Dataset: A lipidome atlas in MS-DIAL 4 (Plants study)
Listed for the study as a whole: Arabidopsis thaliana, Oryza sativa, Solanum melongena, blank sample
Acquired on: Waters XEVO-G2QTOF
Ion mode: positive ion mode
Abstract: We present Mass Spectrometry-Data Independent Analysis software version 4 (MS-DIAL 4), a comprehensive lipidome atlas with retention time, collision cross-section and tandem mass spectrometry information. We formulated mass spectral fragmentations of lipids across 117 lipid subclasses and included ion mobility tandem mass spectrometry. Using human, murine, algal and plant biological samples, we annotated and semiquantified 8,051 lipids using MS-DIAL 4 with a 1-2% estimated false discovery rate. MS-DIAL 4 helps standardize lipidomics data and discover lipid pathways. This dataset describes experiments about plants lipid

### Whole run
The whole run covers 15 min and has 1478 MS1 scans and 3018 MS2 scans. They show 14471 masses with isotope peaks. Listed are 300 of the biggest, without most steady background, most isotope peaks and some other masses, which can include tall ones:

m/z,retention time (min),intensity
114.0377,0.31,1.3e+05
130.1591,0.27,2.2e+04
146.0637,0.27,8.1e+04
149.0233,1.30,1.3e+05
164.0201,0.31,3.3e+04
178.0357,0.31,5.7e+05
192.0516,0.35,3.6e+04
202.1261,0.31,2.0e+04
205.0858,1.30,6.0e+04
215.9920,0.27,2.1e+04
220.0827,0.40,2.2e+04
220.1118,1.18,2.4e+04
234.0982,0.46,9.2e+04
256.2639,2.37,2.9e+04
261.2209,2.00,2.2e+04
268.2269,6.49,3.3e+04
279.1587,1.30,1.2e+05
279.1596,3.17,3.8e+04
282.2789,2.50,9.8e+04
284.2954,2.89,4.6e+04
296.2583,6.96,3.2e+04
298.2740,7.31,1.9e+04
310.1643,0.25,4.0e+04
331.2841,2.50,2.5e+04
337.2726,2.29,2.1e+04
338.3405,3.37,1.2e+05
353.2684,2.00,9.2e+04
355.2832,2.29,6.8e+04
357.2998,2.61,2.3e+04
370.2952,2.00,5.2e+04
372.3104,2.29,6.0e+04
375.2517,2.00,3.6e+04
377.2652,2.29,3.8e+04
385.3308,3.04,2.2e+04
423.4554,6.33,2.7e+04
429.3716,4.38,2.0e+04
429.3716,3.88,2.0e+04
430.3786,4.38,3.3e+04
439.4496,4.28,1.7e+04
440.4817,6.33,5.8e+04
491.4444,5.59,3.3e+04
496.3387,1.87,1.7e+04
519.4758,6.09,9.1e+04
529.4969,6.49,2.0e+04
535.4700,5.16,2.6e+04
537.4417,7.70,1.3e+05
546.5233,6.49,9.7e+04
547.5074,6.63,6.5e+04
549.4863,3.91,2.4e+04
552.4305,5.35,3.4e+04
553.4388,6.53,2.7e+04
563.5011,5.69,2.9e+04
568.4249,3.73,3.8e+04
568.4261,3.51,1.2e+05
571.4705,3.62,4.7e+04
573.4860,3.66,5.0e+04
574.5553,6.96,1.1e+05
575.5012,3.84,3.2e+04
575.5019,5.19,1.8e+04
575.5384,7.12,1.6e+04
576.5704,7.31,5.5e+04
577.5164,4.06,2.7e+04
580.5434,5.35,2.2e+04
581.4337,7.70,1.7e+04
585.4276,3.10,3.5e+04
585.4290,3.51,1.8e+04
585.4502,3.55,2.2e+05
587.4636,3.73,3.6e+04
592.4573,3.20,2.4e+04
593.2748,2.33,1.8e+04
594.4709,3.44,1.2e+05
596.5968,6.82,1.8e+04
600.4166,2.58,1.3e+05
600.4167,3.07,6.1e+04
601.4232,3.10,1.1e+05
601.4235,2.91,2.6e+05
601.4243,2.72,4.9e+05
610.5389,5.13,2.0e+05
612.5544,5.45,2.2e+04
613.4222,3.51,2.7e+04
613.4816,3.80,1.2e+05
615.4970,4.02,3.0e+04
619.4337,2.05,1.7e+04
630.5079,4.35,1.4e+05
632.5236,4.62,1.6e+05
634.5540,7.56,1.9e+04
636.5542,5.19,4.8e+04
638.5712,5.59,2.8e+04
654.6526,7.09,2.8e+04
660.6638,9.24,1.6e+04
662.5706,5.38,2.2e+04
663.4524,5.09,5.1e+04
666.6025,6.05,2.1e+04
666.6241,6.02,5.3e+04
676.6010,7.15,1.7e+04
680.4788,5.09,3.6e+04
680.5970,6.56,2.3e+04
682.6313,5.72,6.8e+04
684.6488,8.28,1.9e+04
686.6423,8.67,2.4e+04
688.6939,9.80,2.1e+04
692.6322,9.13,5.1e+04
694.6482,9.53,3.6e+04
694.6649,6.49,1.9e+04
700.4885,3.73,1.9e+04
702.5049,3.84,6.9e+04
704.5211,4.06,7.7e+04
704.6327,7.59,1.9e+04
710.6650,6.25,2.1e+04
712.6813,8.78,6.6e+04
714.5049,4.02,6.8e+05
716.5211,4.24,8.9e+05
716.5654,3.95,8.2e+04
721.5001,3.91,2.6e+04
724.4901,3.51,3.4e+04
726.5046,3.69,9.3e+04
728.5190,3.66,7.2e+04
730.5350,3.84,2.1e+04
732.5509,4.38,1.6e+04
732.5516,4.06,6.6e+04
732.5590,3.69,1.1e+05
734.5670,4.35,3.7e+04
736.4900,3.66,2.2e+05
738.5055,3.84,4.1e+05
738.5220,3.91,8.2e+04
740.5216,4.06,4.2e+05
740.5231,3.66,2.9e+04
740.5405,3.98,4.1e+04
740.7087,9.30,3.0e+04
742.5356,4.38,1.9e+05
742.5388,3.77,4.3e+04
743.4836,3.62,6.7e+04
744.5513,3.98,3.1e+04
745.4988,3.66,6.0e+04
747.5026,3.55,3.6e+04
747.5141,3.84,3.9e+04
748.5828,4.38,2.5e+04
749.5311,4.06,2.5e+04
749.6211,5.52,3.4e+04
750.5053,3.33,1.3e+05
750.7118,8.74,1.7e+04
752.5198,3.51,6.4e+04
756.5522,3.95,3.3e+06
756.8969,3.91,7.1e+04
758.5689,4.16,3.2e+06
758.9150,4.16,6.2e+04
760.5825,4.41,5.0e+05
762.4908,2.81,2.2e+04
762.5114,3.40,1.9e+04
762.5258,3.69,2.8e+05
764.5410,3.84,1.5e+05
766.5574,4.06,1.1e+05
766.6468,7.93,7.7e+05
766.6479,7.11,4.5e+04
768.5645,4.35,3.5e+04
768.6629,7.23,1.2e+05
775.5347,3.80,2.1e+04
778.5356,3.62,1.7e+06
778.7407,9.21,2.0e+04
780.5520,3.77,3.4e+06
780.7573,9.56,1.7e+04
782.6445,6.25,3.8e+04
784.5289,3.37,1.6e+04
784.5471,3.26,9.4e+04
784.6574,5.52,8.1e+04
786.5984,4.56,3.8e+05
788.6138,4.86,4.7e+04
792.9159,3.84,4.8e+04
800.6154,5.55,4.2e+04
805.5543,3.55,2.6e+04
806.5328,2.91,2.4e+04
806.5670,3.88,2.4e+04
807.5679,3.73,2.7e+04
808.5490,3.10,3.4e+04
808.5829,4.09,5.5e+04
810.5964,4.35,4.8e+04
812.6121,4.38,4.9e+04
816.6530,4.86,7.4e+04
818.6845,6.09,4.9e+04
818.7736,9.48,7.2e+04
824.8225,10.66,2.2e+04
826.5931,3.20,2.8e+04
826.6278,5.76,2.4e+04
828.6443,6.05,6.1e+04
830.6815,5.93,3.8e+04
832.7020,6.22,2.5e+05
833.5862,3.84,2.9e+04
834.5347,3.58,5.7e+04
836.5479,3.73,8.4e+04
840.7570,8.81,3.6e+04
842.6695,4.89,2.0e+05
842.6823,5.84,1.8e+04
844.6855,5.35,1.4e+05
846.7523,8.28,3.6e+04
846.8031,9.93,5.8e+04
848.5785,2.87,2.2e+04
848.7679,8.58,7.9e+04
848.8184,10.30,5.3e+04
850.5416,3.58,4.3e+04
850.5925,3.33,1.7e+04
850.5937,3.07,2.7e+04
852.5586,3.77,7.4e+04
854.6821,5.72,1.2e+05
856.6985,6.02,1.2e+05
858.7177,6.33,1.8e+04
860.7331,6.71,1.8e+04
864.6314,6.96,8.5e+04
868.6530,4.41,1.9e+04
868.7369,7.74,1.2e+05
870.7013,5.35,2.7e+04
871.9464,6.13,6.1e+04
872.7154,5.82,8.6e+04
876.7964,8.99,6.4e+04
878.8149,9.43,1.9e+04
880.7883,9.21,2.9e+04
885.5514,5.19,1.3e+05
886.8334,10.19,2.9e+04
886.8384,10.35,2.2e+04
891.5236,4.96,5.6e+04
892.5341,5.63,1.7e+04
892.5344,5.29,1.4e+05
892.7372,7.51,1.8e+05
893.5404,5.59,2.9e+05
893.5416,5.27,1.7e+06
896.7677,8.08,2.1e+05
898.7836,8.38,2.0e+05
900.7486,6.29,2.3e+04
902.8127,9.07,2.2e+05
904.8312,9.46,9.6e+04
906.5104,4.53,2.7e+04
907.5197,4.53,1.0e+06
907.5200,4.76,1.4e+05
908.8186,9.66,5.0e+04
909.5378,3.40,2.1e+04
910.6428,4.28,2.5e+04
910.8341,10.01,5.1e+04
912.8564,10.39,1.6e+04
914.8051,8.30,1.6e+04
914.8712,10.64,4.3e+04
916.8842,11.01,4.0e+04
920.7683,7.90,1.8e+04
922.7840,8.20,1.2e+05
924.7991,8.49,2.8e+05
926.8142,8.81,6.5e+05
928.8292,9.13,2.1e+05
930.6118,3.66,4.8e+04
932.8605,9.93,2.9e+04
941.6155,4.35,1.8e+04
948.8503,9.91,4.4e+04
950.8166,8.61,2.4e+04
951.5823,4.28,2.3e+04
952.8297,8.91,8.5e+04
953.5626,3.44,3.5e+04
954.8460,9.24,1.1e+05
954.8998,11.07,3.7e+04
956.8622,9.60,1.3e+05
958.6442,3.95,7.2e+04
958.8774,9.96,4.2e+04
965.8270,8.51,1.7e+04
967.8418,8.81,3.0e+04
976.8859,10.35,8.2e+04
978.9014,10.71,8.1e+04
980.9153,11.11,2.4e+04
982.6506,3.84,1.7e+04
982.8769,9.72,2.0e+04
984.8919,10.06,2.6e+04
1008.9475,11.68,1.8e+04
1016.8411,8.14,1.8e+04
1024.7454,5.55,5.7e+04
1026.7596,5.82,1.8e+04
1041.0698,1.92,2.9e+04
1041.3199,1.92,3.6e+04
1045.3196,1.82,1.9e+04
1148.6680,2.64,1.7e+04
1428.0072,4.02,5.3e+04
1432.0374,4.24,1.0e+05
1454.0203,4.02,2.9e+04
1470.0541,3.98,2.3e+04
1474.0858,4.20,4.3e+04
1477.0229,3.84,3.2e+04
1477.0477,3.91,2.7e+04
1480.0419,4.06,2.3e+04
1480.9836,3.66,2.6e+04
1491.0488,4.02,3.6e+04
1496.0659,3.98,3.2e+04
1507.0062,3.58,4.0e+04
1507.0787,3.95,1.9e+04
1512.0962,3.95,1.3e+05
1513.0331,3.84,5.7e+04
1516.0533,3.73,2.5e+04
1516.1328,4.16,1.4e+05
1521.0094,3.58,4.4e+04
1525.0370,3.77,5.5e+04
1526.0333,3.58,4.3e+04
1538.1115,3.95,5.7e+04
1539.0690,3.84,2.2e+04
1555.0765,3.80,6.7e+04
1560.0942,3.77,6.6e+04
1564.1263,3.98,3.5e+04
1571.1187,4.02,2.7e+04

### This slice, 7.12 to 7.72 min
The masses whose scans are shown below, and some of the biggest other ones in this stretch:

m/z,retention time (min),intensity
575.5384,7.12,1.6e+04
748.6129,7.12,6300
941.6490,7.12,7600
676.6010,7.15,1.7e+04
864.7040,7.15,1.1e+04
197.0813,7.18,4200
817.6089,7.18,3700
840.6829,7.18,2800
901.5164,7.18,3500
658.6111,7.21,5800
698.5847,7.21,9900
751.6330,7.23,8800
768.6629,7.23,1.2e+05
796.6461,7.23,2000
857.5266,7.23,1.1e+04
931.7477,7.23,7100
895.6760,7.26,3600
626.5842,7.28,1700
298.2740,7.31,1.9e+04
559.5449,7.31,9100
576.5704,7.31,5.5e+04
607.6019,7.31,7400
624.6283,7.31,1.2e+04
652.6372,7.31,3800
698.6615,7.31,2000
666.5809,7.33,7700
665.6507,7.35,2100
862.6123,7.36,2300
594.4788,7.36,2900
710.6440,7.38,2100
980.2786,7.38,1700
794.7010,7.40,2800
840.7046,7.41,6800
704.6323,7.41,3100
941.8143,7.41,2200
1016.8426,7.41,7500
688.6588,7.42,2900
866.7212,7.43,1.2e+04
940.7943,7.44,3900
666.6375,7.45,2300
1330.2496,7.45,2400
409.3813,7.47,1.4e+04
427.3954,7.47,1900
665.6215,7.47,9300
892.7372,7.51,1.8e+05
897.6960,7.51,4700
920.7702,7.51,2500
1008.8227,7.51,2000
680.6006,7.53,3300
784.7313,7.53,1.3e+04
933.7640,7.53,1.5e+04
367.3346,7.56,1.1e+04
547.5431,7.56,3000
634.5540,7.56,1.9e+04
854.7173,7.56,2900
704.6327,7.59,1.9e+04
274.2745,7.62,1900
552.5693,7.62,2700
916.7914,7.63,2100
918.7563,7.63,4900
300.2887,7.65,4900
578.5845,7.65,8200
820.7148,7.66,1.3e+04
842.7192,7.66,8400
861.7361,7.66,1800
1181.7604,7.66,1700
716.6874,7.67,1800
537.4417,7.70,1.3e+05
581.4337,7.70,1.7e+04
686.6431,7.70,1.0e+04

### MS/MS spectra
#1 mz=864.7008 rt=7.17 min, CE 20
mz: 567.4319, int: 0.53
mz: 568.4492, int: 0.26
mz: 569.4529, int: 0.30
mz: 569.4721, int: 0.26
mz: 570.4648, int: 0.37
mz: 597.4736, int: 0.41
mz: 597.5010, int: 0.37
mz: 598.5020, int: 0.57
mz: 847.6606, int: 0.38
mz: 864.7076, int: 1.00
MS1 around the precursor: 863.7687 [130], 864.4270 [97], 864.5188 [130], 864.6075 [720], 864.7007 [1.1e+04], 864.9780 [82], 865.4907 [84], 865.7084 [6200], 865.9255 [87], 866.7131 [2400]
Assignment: Composition C55H94NO6+; not identified further. This scan alone may not settle the call.

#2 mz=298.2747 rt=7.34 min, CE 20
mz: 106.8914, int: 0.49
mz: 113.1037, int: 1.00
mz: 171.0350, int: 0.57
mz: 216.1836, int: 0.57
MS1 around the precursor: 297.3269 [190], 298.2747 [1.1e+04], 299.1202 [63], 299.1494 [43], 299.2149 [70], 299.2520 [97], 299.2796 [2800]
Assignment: Ion formula probably C18H36NO2+. Much of the strong signal is not assigned to this ion.

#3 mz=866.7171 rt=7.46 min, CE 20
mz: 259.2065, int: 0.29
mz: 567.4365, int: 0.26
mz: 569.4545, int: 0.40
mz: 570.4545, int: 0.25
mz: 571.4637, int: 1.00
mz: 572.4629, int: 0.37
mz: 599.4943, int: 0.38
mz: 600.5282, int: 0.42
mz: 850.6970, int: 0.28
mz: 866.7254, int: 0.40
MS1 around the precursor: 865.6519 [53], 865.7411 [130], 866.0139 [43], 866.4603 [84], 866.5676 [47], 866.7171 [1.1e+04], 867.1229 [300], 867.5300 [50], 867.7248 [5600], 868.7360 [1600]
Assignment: Ion formula probably C55H96NO6+. Likely class: Glycerolipids.
Annotated peaks: 259.2065: C18H27O+ | 569.4545: C37H61O4+ | 570.4545: C36H60NO4+ | 571.4637: C36H61NO4+• | 599.4943: C38H65NO4+• | 600.5282: C43H68O+• | 850.6970: C54H92NO6+ | 866.7254: C55H96NO6+ (precursor)

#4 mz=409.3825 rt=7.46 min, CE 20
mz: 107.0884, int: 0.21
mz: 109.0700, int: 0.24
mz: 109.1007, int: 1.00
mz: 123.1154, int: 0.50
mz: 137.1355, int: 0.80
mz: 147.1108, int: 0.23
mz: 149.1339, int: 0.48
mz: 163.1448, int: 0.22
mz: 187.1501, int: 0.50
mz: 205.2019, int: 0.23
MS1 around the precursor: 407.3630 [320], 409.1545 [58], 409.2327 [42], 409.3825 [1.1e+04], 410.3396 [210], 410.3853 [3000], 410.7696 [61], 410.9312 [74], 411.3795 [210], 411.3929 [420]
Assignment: Ion formula probably C30H49+. Much of the strong signal is not assigned to this ion.

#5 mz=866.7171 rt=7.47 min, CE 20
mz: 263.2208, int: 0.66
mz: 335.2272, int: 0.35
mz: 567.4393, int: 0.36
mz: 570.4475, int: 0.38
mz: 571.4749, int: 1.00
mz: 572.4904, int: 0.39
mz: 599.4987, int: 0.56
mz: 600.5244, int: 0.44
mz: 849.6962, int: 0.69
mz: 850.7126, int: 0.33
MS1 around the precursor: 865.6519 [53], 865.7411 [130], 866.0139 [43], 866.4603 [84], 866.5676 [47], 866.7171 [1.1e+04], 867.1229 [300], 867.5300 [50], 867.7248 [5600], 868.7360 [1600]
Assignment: Ion formula probably C55H96NO6+. Likely class: Glycerolipids.
Annotated peaks: 263.2208: C14H31O4+ | 335.2272: C23H29NO+• | 567.4393: C37H59O4+ | 571.4749: C37H63O4+ | 572.4904: C33H66NO6+ | 600.5244: C35H70NO6+ | 849.6962: C55H93O6+ | 850.7126: C55H94O6+•

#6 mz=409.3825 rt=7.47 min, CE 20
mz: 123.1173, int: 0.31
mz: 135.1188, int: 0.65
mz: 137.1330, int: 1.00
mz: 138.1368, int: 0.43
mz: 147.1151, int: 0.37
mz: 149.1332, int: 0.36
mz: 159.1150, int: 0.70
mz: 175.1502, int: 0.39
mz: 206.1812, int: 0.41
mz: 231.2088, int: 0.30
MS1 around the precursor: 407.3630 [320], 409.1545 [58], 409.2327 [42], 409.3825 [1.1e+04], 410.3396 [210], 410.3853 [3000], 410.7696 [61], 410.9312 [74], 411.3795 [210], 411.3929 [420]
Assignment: Ion formula probably C30H49+. Much of the strong signal is not assigned to this ion.

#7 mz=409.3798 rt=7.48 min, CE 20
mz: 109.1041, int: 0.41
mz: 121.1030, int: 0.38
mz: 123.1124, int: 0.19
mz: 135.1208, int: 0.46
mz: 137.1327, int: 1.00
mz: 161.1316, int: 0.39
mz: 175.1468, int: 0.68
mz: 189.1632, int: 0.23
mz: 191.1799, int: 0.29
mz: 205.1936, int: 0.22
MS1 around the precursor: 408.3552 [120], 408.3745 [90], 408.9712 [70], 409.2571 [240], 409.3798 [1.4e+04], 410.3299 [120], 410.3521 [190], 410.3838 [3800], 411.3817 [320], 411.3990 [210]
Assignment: Composition C30H49+; not identified further. This scan alone may not settle the call.

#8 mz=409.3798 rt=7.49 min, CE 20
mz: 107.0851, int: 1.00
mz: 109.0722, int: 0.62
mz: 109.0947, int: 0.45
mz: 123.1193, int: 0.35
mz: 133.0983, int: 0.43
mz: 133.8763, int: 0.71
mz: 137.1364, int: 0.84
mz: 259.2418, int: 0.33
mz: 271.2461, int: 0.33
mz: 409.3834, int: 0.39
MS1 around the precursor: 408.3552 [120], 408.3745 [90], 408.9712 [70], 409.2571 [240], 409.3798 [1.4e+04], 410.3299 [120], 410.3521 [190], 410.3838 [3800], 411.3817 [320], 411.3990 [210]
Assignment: Ion formula probably C30H49+. This scan alone may not settle the call. Much of the strong signal is not assigned to this ion.

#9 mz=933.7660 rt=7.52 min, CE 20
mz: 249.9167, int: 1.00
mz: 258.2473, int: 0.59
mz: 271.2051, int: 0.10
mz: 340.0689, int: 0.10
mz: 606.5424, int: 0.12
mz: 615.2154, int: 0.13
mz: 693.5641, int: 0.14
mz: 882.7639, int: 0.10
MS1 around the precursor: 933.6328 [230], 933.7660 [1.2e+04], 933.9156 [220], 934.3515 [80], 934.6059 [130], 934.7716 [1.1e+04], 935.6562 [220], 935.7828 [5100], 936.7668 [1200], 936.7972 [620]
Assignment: Composition C59H101N2O6+; not identified further. Another ion of the same compound would help confirm this. Much of the strong signal is not assigned to this ion.

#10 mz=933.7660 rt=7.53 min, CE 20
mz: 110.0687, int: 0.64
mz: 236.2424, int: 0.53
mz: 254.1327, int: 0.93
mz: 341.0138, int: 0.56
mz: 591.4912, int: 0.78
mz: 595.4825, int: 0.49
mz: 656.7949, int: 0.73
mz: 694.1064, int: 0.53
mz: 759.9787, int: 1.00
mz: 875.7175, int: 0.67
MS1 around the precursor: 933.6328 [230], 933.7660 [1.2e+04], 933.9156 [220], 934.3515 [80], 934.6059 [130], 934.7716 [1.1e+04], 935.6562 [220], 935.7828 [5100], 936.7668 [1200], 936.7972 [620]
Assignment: Ion formula probably C59H101N2O6+. Another ion of the same compound would help confirm this. Much of the strong signal is not assigned to this ion.

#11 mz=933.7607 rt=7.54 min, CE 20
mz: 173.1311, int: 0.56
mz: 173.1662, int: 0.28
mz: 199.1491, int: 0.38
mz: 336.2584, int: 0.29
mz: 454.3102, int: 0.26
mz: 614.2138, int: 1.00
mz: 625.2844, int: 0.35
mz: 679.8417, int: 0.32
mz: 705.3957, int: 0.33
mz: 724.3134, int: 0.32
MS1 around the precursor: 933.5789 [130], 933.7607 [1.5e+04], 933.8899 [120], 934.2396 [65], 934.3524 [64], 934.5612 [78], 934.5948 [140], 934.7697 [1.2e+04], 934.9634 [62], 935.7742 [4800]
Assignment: Composition C59H101N2O6+; not identified further. Another ion of the same compound would help confirm this.

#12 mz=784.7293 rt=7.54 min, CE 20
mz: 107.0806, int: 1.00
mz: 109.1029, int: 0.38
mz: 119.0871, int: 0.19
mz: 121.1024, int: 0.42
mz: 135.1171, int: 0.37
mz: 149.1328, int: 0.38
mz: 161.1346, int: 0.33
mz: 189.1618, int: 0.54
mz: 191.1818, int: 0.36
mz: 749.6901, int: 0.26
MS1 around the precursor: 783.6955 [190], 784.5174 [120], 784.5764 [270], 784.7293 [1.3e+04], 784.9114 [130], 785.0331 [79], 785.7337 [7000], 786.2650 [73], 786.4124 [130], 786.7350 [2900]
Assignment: Fragments with one fitting formula: 149.1328 C11H17+.

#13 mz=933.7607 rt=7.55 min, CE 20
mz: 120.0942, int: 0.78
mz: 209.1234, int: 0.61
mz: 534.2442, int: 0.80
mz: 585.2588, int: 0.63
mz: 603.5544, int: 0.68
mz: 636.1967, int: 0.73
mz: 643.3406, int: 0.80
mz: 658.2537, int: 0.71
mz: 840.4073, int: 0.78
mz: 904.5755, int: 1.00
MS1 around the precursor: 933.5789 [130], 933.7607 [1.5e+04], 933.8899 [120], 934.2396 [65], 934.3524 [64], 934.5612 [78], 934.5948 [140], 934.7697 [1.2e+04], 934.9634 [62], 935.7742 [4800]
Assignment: Composition C59H101N2O6+; not identified further. Another ion of the same compound would help confirm this. Much of the strong signal is not assigned to this ion.

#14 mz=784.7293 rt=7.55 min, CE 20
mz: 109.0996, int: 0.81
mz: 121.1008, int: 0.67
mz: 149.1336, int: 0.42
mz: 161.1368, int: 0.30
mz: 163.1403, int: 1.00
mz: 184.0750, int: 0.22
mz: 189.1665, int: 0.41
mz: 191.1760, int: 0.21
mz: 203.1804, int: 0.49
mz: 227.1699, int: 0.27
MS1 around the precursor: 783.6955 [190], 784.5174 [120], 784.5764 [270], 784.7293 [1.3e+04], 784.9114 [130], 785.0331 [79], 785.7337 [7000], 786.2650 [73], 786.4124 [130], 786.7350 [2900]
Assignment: Fragments with one fitting formula: 149.1336 C11H17+.

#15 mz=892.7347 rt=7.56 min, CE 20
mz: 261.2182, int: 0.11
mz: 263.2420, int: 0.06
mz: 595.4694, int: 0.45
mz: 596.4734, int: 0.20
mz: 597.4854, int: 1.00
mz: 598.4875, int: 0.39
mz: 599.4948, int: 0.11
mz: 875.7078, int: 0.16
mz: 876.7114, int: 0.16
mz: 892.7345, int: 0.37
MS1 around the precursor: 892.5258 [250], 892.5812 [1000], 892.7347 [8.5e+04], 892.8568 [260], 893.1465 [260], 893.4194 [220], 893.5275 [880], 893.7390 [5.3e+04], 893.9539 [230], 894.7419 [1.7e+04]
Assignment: Composition C57H98NO6+; not identified further. This scan alone may not settle the call.

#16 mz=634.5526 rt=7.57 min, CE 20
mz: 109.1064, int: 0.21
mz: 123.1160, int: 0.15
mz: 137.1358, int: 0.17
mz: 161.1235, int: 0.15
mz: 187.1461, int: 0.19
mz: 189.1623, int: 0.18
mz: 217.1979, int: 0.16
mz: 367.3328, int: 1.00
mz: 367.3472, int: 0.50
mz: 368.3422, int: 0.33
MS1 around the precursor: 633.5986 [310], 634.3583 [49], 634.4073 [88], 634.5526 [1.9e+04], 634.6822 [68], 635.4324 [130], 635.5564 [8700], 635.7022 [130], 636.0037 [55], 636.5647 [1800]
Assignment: Ion formula probably C43H72NO2+. This scan alone may not settle the call.

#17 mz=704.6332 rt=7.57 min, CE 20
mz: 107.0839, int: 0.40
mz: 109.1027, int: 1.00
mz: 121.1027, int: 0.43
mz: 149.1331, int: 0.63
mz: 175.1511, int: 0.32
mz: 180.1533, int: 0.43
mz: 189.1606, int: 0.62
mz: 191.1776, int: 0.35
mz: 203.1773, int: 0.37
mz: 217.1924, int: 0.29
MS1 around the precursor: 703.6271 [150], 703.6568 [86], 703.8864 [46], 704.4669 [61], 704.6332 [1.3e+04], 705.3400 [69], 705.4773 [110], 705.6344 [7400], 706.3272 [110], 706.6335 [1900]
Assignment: Ion formula probably C48H82NO2+. This scan alone may not settle the call. Much of the strong signal is not assigned to this ion.

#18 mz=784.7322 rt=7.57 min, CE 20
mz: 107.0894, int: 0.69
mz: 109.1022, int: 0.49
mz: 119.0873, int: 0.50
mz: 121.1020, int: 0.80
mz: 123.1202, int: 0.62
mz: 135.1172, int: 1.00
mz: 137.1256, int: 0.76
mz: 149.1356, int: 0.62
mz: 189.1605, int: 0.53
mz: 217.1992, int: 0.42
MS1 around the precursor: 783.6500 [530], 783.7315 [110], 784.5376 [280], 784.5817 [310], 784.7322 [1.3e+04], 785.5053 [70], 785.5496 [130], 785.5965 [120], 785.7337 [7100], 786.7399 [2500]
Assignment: Fragments with one fitting formula: 109.1022 C8H13+.

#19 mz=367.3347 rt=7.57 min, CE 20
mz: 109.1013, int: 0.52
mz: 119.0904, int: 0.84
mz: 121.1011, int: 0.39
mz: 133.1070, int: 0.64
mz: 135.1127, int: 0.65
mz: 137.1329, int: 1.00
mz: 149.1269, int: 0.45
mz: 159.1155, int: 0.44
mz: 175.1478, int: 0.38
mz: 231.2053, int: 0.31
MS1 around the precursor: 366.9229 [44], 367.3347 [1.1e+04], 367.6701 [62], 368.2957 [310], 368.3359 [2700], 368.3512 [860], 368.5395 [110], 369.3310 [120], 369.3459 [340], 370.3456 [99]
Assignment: Ion formula probably C27H43+. Much of the strong signal is not assigned to this ion.

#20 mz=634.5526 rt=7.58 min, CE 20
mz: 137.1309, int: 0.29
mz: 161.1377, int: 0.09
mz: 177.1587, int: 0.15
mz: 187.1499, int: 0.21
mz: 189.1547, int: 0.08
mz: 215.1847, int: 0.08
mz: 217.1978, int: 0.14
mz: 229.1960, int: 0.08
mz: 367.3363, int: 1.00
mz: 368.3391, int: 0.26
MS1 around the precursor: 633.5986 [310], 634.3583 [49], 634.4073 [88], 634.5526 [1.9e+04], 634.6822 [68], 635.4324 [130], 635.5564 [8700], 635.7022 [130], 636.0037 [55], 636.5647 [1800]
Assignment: Ion formula probably C43H72NO2+. This scan alone may not settle the call.
Annotated peaks: 187.1499: C14H19+ | 229.1960: C17H25+ | 367.3363: C27H43+

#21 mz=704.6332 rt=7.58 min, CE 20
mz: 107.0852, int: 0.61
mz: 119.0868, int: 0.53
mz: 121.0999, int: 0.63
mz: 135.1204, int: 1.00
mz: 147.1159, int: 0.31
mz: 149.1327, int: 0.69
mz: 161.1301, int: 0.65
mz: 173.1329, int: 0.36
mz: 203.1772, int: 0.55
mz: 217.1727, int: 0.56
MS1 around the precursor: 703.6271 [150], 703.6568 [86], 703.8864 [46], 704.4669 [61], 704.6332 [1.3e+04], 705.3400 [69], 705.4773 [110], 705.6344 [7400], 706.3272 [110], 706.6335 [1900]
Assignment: Ion formula probably C48H82NO2+. Much of the strong signal is not assigned to this ion.

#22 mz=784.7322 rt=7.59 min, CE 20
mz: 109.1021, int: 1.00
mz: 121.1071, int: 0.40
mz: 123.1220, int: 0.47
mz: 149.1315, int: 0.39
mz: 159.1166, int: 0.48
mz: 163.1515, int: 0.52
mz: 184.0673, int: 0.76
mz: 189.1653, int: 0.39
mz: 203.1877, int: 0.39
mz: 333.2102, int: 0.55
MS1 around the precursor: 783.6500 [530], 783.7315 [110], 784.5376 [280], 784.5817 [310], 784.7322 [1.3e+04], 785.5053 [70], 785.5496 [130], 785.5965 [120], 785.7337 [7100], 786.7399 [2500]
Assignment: Fragments with one fitting formula: 159.1166 C12H15+, 109.1021 C8H13+.

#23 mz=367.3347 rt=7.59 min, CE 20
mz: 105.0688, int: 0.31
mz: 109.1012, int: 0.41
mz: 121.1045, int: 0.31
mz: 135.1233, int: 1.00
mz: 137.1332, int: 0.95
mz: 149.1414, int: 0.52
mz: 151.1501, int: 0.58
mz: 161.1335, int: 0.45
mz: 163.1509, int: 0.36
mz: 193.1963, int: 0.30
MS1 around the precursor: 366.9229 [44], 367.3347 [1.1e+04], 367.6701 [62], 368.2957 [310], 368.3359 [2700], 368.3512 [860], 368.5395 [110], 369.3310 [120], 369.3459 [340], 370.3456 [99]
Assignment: Elutes with scan 20, whose fragments include this mass, so it may be a piece formed before the scan. From this scan alone: Ion formula probably C27H43+. Much of the strong signal is not assigned to this ion.

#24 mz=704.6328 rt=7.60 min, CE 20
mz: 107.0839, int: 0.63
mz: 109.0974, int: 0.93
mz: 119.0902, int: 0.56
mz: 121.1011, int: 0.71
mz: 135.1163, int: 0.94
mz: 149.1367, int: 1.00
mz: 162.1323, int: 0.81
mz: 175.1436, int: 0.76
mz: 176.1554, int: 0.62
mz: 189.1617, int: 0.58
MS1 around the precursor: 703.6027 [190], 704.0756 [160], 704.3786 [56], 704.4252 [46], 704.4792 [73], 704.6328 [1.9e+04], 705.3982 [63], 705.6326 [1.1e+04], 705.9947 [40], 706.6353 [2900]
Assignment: Ion formula probably C48H82NO2+. Much of the strong signal is not assigned to this ion.

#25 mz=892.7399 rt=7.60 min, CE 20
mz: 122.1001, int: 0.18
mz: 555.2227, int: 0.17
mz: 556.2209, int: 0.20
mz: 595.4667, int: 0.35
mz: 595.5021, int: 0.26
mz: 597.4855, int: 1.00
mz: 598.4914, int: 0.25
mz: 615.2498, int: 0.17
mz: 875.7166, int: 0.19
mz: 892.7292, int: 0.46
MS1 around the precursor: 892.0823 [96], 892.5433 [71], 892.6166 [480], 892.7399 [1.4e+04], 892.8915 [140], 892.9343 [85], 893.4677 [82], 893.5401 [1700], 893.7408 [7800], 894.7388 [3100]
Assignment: Ion formula probably C57H98NO6+. This scan alone may not settle the call.

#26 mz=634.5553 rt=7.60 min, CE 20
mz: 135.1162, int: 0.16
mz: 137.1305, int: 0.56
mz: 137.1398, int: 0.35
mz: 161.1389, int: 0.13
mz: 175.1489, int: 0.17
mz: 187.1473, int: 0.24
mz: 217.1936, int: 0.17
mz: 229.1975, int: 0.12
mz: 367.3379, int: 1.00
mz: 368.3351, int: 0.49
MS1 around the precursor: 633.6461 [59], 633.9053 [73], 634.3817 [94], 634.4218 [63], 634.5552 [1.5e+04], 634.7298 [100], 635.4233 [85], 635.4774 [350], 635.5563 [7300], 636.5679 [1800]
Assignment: Ion formula probably C43H72NO2+. This scan alone may not settle the call. Much of the strong signal is not assigned to this ion.

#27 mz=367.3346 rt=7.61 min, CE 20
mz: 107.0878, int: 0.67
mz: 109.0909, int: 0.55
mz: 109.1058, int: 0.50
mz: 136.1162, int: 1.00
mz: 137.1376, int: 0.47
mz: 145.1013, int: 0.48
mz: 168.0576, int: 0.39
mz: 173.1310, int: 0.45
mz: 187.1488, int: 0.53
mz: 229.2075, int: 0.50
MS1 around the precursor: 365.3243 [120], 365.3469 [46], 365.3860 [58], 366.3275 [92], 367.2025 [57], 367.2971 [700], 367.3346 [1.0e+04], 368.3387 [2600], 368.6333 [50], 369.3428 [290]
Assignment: Elutes with scan 20, which has this ion among its fragments, so it may be a piece broken off in the ion source. From this scan alone: Ion formula probably C27H43+. This scan alone may not settle the call. Much of the strong signal is not assigned to this ion.

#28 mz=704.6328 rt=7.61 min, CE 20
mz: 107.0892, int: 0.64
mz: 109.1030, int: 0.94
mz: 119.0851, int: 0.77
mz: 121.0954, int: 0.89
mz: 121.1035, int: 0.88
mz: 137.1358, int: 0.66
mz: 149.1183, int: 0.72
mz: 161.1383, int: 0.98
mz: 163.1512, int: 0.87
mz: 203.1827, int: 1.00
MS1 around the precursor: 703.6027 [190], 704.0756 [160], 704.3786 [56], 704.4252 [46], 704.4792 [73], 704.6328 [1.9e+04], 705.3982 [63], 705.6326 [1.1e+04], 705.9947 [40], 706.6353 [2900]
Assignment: Ion formula probably C48H82NO2+. Much of the strong signal is not assigned to this ion.

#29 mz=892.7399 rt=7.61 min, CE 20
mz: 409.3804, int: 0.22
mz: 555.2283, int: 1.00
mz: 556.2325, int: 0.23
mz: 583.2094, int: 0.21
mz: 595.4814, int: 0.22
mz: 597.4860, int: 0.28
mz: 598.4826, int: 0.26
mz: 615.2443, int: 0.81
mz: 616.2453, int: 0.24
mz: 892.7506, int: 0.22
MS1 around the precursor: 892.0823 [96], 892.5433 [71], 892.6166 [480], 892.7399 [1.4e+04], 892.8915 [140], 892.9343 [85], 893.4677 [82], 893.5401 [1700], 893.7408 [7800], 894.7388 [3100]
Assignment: Ion formula probably C57H98NO6+. Much of the strong signal is not assigned to this ion.

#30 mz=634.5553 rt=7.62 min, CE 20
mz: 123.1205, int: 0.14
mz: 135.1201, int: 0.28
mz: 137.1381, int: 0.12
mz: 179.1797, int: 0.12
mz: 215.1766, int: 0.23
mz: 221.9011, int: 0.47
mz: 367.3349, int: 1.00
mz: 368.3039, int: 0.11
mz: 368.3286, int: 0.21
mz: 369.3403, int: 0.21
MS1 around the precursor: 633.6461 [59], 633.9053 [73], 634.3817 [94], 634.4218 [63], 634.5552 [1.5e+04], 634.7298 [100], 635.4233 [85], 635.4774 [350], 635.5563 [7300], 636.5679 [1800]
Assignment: Ion formula probably C43H72NO2+.

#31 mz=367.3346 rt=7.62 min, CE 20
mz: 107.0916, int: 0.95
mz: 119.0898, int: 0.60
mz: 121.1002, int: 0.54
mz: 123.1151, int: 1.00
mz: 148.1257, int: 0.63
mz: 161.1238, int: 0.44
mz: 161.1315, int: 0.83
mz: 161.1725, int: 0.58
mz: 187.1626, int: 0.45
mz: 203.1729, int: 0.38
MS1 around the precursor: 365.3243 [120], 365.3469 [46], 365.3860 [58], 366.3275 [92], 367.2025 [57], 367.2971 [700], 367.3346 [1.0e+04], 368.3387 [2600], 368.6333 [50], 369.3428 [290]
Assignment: Comes out with scan 20, which has this ion among its fragments, so it may be a piece formed before the scan. Going by this scan only: Ion formula probably C27H43+. This scan alone may not settle the call. Much of the strong signal is not assigned to this ion.

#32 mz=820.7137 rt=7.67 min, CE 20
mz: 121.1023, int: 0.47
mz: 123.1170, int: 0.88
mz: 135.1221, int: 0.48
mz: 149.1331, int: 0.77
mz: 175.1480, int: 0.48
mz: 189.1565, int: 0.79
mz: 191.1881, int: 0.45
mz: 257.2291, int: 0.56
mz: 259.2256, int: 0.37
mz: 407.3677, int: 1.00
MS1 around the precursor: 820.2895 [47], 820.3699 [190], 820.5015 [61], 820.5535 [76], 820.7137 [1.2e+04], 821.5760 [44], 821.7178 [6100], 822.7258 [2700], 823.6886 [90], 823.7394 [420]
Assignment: Fragments with one fitting formula: 149.1331 C11H17+.

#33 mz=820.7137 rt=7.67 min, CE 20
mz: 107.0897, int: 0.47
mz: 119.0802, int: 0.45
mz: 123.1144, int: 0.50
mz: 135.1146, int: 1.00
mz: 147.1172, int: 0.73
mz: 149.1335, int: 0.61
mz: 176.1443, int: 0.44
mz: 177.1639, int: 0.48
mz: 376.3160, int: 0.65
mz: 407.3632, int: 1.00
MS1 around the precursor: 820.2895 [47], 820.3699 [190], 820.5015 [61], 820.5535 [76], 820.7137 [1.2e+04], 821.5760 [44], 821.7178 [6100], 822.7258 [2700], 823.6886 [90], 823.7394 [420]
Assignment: Fragments with one fitting formula: 149.1335 C11H17+, 147.1172 C11H15+.

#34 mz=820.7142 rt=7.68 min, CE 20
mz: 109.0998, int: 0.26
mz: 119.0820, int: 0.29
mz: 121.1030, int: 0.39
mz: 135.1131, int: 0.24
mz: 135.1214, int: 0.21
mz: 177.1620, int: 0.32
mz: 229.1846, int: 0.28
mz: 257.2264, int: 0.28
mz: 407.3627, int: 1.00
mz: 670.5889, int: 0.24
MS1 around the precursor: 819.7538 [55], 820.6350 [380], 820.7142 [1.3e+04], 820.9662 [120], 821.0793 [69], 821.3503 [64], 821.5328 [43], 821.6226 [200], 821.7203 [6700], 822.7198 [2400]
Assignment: Unassigned.

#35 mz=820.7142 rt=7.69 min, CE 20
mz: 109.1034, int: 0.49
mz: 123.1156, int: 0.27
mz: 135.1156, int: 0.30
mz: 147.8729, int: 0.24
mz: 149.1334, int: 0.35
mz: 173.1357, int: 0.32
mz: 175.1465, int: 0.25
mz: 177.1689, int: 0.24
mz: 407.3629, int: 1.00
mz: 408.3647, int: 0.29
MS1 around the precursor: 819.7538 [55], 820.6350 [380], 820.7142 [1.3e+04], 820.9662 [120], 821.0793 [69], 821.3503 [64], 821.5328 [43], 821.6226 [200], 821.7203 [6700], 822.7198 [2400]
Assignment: Fragments with one fitting formula: 149.1334 C11H17+.

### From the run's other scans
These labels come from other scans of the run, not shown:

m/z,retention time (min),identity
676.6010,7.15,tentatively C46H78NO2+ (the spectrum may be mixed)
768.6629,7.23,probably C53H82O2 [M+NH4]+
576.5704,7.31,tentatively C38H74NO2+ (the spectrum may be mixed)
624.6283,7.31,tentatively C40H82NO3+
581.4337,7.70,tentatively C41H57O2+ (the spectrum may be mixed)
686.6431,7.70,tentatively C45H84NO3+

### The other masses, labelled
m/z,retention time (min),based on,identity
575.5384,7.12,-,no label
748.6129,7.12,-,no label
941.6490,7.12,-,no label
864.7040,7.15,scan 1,probably C55H94NO6+
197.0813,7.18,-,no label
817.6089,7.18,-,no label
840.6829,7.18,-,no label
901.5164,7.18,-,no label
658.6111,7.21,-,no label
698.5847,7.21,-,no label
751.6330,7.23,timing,probably [M+H]+ of the molecule that gives 768.6629 (C53H82O2)
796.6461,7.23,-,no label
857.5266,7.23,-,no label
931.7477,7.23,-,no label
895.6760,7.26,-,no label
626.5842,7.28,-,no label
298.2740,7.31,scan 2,tentatively C18H36NO2+ (the spectrum may be mixed)
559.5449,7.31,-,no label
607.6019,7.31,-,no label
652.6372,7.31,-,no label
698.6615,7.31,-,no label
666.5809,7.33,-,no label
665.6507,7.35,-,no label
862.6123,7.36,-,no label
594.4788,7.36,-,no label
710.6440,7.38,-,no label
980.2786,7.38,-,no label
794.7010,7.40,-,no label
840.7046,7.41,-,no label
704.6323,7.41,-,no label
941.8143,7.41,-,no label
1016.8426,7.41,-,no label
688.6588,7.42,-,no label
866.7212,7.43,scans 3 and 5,tentatively C55H96NO6+
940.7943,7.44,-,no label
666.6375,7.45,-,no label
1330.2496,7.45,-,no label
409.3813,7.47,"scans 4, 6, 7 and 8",tentatively C30H49+ (the spectrum may be mixed)
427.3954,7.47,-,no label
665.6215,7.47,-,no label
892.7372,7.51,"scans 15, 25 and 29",probably C57H98NO6+
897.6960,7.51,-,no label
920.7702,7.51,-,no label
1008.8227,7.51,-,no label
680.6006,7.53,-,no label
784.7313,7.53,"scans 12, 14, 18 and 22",no label
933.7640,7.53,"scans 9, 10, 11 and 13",probably C59H101N2O6+ (the spectrum may be mixed)
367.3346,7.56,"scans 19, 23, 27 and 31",tentatively C27H43+ (the spectrum may be mixed)
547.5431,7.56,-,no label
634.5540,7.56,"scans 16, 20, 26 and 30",tentatively C43H72NO2+
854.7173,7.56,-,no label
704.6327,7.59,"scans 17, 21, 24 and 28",tentatively C48H82NO2+ (the spectrum may be mixed)
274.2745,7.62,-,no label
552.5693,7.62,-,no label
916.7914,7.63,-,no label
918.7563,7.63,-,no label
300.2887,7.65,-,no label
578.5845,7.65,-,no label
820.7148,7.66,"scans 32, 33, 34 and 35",no label
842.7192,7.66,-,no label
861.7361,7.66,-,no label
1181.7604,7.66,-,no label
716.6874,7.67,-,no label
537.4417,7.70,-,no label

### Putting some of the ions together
- At 7.23 min, 2 masses probably come from one molecule, C53H82O2: 768.6629 [M+NH4]+ and 751.6330 [M+H]+.